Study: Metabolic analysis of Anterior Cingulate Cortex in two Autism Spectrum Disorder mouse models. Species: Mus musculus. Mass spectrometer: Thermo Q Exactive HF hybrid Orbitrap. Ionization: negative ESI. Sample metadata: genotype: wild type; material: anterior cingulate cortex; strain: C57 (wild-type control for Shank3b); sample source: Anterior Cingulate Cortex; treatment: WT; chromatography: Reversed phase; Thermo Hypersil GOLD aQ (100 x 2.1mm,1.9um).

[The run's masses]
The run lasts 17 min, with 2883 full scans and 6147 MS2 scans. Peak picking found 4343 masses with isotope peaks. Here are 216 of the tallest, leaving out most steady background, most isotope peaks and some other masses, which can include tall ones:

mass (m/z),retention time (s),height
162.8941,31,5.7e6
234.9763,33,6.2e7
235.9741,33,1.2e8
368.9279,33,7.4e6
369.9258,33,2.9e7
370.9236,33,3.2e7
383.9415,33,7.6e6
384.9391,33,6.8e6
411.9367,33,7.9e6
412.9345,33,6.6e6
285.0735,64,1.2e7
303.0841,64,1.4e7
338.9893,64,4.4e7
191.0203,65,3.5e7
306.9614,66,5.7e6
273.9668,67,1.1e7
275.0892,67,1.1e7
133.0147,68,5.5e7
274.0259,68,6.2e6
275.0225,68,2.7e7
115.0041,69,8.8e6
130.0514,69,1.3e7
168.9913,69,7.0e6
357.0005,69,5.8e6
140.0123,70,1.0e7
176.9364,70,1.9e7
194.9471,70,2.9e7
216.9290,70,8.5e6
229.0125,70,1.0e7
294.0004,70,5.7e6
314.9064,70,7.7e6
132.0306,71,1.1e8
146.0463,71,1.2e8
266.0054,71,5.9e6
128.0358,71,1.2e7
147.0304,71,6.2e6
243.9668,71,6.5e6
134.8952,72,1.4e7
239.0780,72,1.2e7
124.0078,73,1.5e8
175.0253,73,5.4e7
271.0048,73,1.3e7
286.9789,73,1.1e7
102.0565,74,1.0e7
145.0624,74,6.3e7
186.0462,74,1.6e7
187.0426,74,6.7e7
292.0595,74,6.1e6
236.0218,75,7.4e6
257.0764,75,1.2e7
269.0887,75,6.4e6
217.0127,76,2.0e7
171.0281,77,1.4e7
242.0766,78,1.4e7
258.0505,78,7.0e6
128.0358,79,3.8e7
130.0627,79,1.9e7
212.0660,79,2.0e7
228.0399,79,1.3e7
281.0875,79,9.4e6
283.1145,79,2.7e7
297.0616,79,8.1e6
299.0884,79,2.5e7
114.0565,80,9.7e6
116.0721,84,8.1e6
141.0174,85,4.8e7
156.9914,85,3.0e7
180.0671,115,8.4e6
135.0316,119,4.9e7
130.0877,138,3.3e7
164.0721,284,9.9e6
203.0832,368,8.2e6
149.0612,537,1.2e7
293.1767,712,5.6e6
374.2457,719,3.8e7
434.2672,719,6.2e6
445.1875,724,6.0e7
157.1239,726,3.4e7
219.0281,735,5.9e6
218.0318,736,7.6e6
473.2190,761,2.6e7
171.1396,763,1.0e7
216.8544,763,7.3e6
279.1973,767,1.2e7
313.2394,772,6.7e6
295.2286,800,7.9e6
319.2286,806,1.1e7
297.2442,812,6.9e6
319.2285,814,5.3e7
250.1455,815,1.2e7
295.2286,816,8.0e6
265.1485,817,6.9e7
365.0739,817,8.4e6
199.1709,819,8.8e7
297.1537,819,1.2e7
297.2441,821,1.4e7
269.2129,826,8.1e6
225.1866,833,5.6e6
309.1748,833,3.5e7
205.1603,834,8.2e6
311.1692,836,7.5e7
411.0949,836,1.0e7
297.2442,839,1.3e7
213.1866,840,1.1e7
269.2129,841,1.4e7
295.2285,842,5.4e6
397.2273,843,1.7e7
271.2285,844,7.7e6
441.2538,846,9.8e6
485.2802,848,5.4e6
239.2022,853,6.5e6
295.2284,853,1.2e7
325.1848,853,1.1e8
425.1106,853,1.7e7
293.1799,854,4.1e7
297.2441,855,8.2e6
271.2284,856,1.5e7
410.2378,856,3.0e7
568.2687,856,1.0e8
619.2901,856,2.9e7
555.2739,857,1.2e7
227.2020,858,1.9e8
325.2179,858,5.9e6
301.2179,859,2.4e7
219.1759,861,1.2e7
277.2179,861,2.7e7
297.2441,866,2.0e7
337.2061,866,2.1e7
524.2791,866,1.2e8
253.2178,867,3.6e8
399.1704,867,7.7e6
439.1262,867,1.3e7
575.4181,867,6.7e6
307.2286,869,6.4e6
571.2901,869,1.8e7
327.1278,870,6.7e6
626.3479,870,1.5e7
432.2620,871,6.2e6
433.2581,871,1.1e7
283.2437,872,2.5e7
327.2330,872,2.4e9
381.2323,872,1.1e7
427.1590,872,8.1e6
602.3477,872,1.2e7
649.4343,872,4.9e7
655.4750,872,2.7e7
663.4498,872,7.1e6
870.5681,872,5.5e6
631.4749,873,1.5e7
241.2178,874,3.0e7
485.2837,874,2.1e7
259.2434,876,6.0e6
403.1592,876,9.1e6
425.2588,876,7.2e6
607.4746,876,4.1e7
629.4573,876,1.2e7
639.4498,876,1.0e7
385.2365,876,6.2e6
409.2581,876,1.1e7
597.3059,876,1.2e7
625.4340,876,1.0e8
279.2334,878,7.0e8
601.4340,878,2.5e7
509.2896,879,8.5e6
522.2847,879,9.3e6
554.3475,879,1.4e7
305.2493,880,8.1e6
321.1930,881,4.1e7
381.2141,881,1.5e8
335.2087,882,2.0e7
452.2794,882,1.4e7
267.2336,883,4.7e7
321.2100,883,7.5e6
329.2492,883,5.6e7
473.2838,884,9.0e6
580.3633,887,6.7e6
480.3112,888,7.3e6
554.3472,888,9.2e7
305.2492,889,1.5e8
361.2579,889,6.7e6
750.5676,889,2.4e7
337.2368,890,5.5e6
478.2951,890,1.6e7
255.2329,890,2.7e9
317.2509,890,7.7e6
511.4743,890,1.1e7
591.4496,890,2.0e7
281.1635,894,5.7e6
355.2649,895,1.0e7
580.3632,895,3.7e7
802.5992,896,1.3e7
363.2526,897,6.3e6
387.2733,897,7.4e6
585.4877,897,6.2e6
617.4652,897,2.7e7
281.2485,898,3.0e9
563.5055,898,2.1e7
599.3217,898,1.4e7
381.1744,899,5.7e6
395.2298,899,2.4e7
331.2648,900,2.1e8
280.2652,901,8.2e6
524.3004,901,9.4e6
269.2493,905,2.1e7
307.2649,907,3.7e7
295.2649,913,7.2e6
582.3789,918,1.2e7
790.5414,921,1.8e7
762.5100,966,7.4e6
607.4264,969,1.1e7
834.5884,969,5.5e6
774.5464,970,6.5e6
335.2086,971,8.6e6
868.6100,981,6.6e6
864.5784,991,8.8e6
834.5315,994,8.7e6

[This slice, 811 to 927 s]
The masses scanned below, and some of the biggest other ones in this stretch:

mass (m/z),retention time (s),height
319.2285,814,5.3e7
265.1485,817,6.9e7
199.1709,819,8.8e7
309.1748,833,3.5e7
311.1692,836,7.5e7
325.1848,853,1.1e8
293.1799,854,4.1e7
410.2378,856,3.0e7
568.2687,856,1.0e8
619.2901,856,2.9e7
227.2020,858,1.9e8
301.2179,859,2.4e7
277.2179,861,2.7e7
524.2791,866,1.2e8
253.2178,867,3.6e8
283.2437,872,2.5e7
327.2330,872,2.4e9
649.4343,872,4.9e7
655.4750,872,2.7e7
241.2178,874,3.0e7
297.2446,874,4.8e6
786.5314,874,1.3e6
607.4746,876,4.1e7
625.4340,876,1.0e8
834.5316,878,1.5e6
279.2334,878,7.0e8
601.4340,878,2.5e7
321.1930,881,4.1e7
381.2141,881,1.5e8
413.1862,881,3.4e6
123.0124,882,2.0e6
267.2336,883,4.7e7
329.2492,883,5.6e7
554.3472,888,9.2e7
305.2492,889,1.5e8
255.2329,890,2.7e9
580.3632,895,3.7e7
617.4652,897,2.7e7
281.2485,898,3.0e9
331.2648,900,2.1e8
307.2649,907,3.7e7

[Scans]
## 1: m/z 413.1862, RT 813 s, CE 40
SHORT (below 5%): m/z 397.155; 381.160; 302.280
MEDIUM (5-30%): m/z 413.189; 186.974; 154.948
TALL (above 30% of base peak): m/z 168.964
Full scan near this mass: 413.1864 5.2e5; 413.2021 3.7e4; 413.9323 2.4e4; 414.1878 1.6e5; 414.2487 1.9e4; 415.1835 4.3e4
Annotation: Tentative formulas, best first: C17H33O9S-, score 0.15.

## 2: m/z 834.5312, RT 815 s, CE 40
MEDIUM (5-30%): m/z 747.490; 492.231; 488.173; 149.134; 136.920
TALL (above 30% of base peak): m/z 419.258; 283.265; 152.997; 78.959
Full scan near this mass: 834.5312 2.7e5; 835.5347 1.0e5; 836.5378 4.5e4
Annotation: Ion C46H77NO10P-, likely [M-H]- of C46H78NO10P; structure open. Confidence 0.93. Class: Glycerophospholipids.
Fragment ions:
  m/z 78.959 O3P-
  m/z 149.134 C11H17-
  m/z 152.997 C3H6O5P-
  m/z 283.265 C18H35O2-
  m/z 419.258 C21H40O6P-
  m/z 492.231 C26H37O7P-•

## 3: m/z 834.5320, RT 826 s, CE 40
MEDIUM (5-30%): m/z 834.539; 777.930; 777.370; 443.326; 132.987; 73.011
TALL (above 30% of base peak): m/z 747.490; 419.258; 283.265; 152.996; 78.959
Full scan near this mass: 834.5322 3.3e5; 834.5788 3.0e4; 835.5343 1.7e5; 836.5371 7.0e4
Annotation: Ion C46H77NO10P-, likely [M-H]- of C46H78NO10P; structure open. Confidence 0.97. Class: Glycerophospholipids.
Fragment ions:
  m/z 78.959 O3P-
  m/z 152.996 C3H6O5P-
  m/z 283.265 C18H35O2-
  m/z 419.258 C21H40O6P-
  m/z 834.539 C46H77NO10P- (precursor)

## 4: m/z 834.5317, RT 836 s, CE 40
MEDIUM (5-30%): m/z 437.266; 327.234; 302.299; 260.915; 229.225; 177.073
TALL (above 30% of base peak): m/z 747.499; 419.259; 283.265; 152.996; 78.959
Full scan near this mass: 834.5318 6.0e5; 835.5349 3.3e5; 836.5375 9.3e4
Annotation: The fragments point to phosphatidylserine: PS 18:0_22:6, C46H78NO10P, [M-H]-.
Fragment ions:
  m/z 78.959 O3P-
  m/z 152.996 C3H6O5P-
  m/z 283.265 C18H35O2-
  m/z 327.234 C22H31O2-
  m/z 419.259 C21H40O6P-
  m/z 747.499 C43H72O8P- (C3H5NO2 lost)

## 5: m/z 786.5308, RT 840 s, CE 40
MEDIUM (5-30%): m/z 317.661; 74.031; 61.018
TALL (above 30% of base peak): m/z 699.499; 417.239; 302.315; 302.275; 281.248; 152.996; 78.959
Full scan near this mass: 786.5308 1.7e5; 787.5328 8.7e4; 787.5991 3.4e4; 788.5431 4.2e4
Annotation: PS 18:1_18:1, C42H78NO10P, [M-H]-; phosphatidylserine by its class-specific fragments.
Fragment ions:
  m/z 78.959 O3P-
  m/z 152.996 C3H6O5P-
  m/z 699.499 C39H72O8P- (C3H5NO2 lost)

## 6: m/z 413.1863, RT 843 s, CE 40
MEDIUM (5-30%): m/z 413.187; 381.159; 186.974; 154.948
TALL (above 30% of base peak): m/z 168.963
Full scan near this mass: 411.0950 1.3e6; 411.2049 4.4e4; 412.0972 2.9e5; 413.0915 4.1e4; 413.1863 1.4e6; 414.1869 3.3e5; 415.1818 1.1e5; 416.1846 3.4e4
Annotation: Tentative formulas, best first: C17H33O9S-, score 0.20.

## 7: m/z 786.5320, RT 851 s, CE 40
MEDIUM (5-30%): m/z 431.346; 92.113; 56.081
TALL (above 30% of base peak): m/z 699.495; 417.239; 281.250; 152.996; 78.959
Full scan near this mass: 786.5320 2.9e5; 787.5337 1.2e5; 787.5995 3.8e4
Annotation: phosphatidylserine; PS 18:1_18:1; C42H78NO10P; [M-H]-.
Fragment ions:
  m/z 78.959 O3P-
  m/z 152.996 C3H6O5P-
  m/z 281.250 C18H33O2-

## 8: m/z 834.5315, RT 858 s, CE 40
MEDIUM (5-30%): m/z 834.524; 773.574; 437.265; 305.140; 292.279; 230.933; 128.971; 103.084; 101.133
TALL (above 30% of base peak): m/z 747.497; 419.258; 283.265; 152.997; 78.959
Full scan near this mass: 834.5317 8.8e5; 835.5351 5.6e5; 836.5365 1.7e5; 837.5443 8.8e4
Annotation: Ion C46H77NO10P-, likely [M-H]- of C46H78NO10P; structure open. Confidence 0.98. Class: Glycerophospholipids.
Fragment ions:
  m/z 78.959 O3P-
  m/z 101.133 C7H17-
  m/z 152.997 C3H6O5P-
  m/z 283.265 C18H35O2-
  m/z 305.140 C17H21O5-
  m/z 419.258 C21H40O6P-
  m/z 747.497 C43H72O8P- (C3H5NO2 lost)
  m/z 834.524 C46H77NO10P- (precursor)

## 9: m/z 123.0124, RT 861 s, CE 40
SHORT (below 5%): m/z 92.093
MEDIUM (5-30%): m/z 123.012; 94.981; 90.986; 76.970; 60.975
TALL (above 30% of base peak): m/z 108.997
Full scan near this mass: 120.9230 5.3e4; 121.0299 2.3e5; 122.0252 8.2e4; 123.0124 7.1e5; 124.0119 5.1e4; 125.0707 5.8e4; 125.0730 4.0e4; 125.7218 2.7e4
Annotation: Best ion formula, uncertain: C3H7O3S-. Confidence 0.63.
Fragment ions:
  m/z 60.975 CHOS- (C2H6O2 lost)
  m/z 76.970 CHO2S- (C2H6O lost)
  m/z 90.986 C2H3O2S- (CH4O lost)
  m/z 94.981 CH3O3S- (C2H4 lost)
  m/z 108.997 C2H5O3S- (CH2 lost)
  m/z 123.012 C3H7O3S- (precursor)

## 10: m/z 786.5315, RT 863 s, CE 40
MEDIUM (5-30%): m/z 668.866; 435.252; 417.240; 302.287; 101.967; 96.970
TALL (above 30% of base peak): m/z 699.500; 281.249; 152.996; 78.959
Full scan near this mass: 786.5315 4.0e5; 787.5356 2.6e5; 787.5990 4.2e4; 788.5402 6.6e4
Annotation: [M-H]- of PS 18:1_18:1, C42H78NO10P (rule-based lipid annotation).
Fragment ions:
  m/z 78.959 O3P-
  m/z 96.970 H2O4P-
  m/z 152.996 C3H6O5P-
  m/z 281.249 C18H33O2-
  m/z 302.287 C21H36N-
  m/z 435.252 C21H40O7P-
  m/z 699.500 C39H72O8P- (C3H5NO2 lost)

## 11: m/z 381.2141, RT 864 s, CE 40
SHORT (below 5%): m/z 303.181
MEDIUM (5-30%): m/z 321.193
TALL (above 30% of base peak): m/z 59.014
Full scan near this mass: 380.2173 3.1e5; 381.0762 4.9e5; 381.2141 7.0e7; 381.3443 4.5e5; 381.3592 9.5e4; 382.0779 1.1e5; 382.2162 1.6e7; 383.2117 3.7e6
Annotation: Best ion formula, uncertain: C17H33O9-. This scan alone may not settle the call. Confidence 0.76.
Fragment ions:
  m/z 59.014 C2H3O2-
  m/z 321.193 C15H29O7- (C2H4O2 lost)

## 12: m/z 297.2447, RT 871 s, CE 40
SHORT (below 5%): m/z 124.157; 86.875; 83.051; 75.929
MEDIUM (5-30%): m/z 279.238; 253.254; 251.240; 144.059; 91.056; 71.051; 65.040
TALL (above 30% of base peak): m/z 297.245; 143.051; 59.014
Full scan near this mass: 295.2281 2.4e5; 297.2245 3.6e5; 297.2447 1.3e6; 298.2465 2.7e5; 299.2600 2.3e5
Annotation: The ion is C18H33O3-. Confidence 0.94.
Fragment ions:
  m/z 59.014 C2H3O2-
  m/z 65.040 C5H5-
  m/z 71.051 C4H7O-
  m/z 83.051 C5H7O-
  m/z 91.056 C7H7-
  m/z 251.240 C17H31O- (CH2O2 lost)
  m/z 253.254 C17H33O- (CO2 lost)
  m/z 297.245 C18H33O3- (precursor)

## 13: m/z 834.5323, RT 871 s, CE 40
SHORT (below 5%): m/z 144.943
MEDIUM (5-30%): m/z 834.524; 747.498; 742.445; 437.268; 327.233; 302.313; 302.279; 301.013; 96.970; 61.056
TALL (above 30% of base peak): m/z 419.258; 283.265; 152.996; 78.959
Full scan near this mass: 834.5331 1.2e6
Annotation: PS 18:0_22:6, C46H78NO10P, [M-H]-; phosphatidylserine by its class-specific fragments.
Fragment ions:
  m/z 78.959 O3P-
  m/z 96.970 H2O4P-
  m/z 152.996 C3H6O5P-
  m/z 283.265 C18H35O2-
  m/z 301.013 C11H10O8P-
  m/z 419.258 C21H40O6P-
  m/z 437.268 C21H42O7P-
  m/z 747.498 C43H72O8P- (C3H5NO2 lost)
  m/z 834.524 C46H77NO10P- (precursor)

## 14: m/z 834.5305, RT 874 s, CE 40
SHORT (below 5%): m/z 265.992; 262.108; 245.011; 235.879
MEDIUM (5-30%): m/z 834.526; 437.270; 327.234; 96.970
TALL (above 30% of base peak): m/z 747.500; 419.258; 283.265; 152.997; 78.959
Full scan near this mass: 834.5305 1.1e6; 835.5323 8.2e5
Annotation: [M-H]- of PS 18:0_22:6, C46H78NO10P (rule-based lipid annotation).
Fragment ions:
  m/z 78.959 O3P-
  m/z 96.970 H2O4P-
  m/z 152.997 C3H6O5P-
  m/z 262.108 C14H16NO4-
  m/z 283.265 C18H35O2-
  m/z 327.234 C22H31O2-
  m/z 419.258 C21H40O6P-
  m/z 747.500 C43H72O8P- (C3H5NO2 lost)
  m/z 834.526 C46H77NO10P- (precursor)

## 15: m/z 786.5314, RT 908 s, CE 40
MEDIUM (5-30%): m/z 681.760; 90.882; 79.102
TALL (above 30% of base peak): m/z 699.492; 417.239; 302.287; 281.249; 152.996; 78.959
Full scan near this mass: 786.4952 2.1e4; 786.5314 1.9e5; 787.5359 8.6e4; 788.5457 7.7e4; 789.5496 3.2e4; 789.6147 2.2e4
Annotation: The ion is C42H77NO10P-. Confidence 1.00. Class: Glycerophospholipids.
Fragment ions:
  m/z 78.959 O3P-
  m/z 152.996 C3H6O5P-
  m/z 281.249 C18H33O2-
  m/z 302.287 C21H36N-

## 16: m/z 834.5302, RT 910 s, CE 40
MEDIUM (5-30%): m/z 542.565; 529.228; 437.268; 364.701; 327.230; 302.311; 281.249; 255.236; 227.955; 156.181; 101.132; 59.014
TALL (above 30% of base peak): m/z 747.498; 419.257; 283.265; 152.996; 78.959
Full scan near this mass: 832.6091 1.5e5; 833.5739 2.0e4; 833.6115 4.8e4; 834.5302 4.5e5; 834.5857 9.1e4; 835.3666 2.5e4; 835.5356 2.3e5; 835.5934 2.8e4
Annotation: Ion C46H77NO10P-, likely [M-H]- of C46H78NO10P; structure open. Confidence 0.97. Class: Glycerophospholipids.
Fragment ions:
  m/z 59.014 C2H3O2-
  m/z 78.959 O3P-
  m/z 152.996 C3H6O5P-
  m/z 227.955 C3H3NO9P-
  m/z 281.249 C18H33O2-
  m/z 283.265 C18H35O2-
  m/z 419.257 C21H40O6P-
  m/z 437.268 C21H42O7P-
  m/z 747.498 C43H72O8P- (C3H5NO2 lost)

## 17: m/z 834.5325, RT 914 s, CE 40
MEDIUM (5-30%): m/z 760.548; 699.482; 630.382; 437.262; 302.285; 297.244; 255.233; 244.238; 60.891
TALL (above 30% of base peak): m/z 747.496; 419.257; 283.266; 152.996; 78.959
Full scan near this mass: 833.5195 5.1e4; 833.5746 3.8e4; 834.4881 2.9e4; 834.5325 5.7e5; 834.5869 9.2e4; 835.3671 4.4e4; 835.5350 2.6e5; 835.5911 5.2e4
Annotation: Ion C46H77NO10P-, likely [M-H]- of C46H78NO10P; structure open. Confidence 0.96. Class: Glycerophospholipids.
Fragment ions:
  m/z 78.959 O3P-
  m/z 152.996 C3H6O5P-
  m/z 283.266 C18H35O2-
  m/z 297.244 C18H33O3-
  m/z 419.257 C21H40O6P-
  m/z 630.382 C32H57NO9P-

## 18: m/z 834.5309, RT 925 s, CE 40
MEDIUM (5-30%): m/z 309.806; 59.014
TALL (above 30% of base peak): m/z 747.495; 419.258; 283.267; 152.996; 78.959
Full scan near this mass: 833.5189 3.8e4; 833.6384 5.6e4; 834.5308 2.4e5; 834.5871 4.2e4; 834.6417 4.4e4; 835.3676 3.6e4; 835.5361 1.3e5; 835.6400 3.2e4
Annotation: Ion C46H77NO10P-, likely [M-H]- of C46H78NO10P; structure open. Confidence 0.97. Class: Glycerophospholipids.
Fragment ions:
  m/z 59.014 C2H3O2-
  m/z 78.959 O3P-
  m/z 152.996 C3H6O5P-
  m/z 419.258 C21H40O6P-

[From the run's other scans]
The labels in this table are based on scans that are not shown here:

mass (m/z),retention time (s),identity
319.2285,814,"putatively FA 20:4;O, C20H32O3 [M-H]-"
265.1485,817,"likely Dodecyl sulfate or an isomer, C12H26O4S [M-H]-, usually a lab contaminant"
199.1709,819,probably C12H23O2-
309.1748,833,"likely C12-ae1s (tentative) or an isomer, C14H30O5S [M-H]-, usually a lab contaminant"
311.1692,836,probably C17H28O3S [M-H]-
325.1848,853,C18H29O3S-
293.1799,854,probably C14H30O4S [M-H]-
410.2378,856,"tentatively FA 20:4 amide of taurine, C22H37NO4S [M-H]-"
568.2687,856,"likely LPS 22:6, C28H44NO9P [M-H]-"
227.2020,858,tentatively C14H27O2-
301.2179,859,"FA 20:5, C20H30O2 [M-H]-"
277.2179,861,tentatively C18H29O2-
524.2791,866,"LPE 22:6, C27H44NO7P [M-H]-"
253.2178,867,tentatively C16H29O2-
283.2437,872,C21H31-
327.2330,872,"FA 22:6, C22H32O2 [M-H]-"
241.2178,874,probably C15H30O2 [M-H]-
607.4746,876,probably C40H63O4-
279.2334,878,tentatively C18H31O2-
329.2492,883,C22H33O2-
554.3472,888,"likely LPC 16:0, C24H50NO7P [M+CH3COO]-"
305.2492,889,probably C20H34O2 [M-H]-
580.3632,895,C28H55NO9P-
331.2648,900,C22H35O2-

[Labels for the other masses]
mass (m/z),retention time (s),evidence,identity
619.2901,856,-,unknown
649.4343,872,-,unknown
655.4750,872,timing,probably [2M-H]- of the molecule that gives 327.2330 (FA 22:6)
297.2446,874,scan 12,C18H33O3-
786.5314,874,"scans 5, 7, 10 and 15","PS 18:1_18:1, C42H78NO10P [M-H]-"
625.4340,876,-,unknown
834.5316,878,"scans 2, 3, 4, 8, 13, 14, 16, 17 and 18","PS 18:0_22:6, C46H78NO10P [M-H]-"
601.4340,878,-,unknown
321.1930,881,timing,probably an in-source fragment of the molecule that gives 381.2141 (tentatively C17H33O9-)
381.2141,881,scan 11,tentatively C17H33O9-
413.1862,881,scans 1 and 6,unknown
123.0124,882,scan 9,tentatively C3H7O3S-
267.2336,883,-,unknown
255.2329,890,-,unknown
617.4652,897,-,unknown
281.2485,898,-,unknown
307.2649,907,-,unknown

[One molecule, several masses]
- At 872 s, 2 masses probably come from one molecule, FA 22:6 (C22H32O2): 327.2330 [M-H]- and 655.4750 [2M-H]-.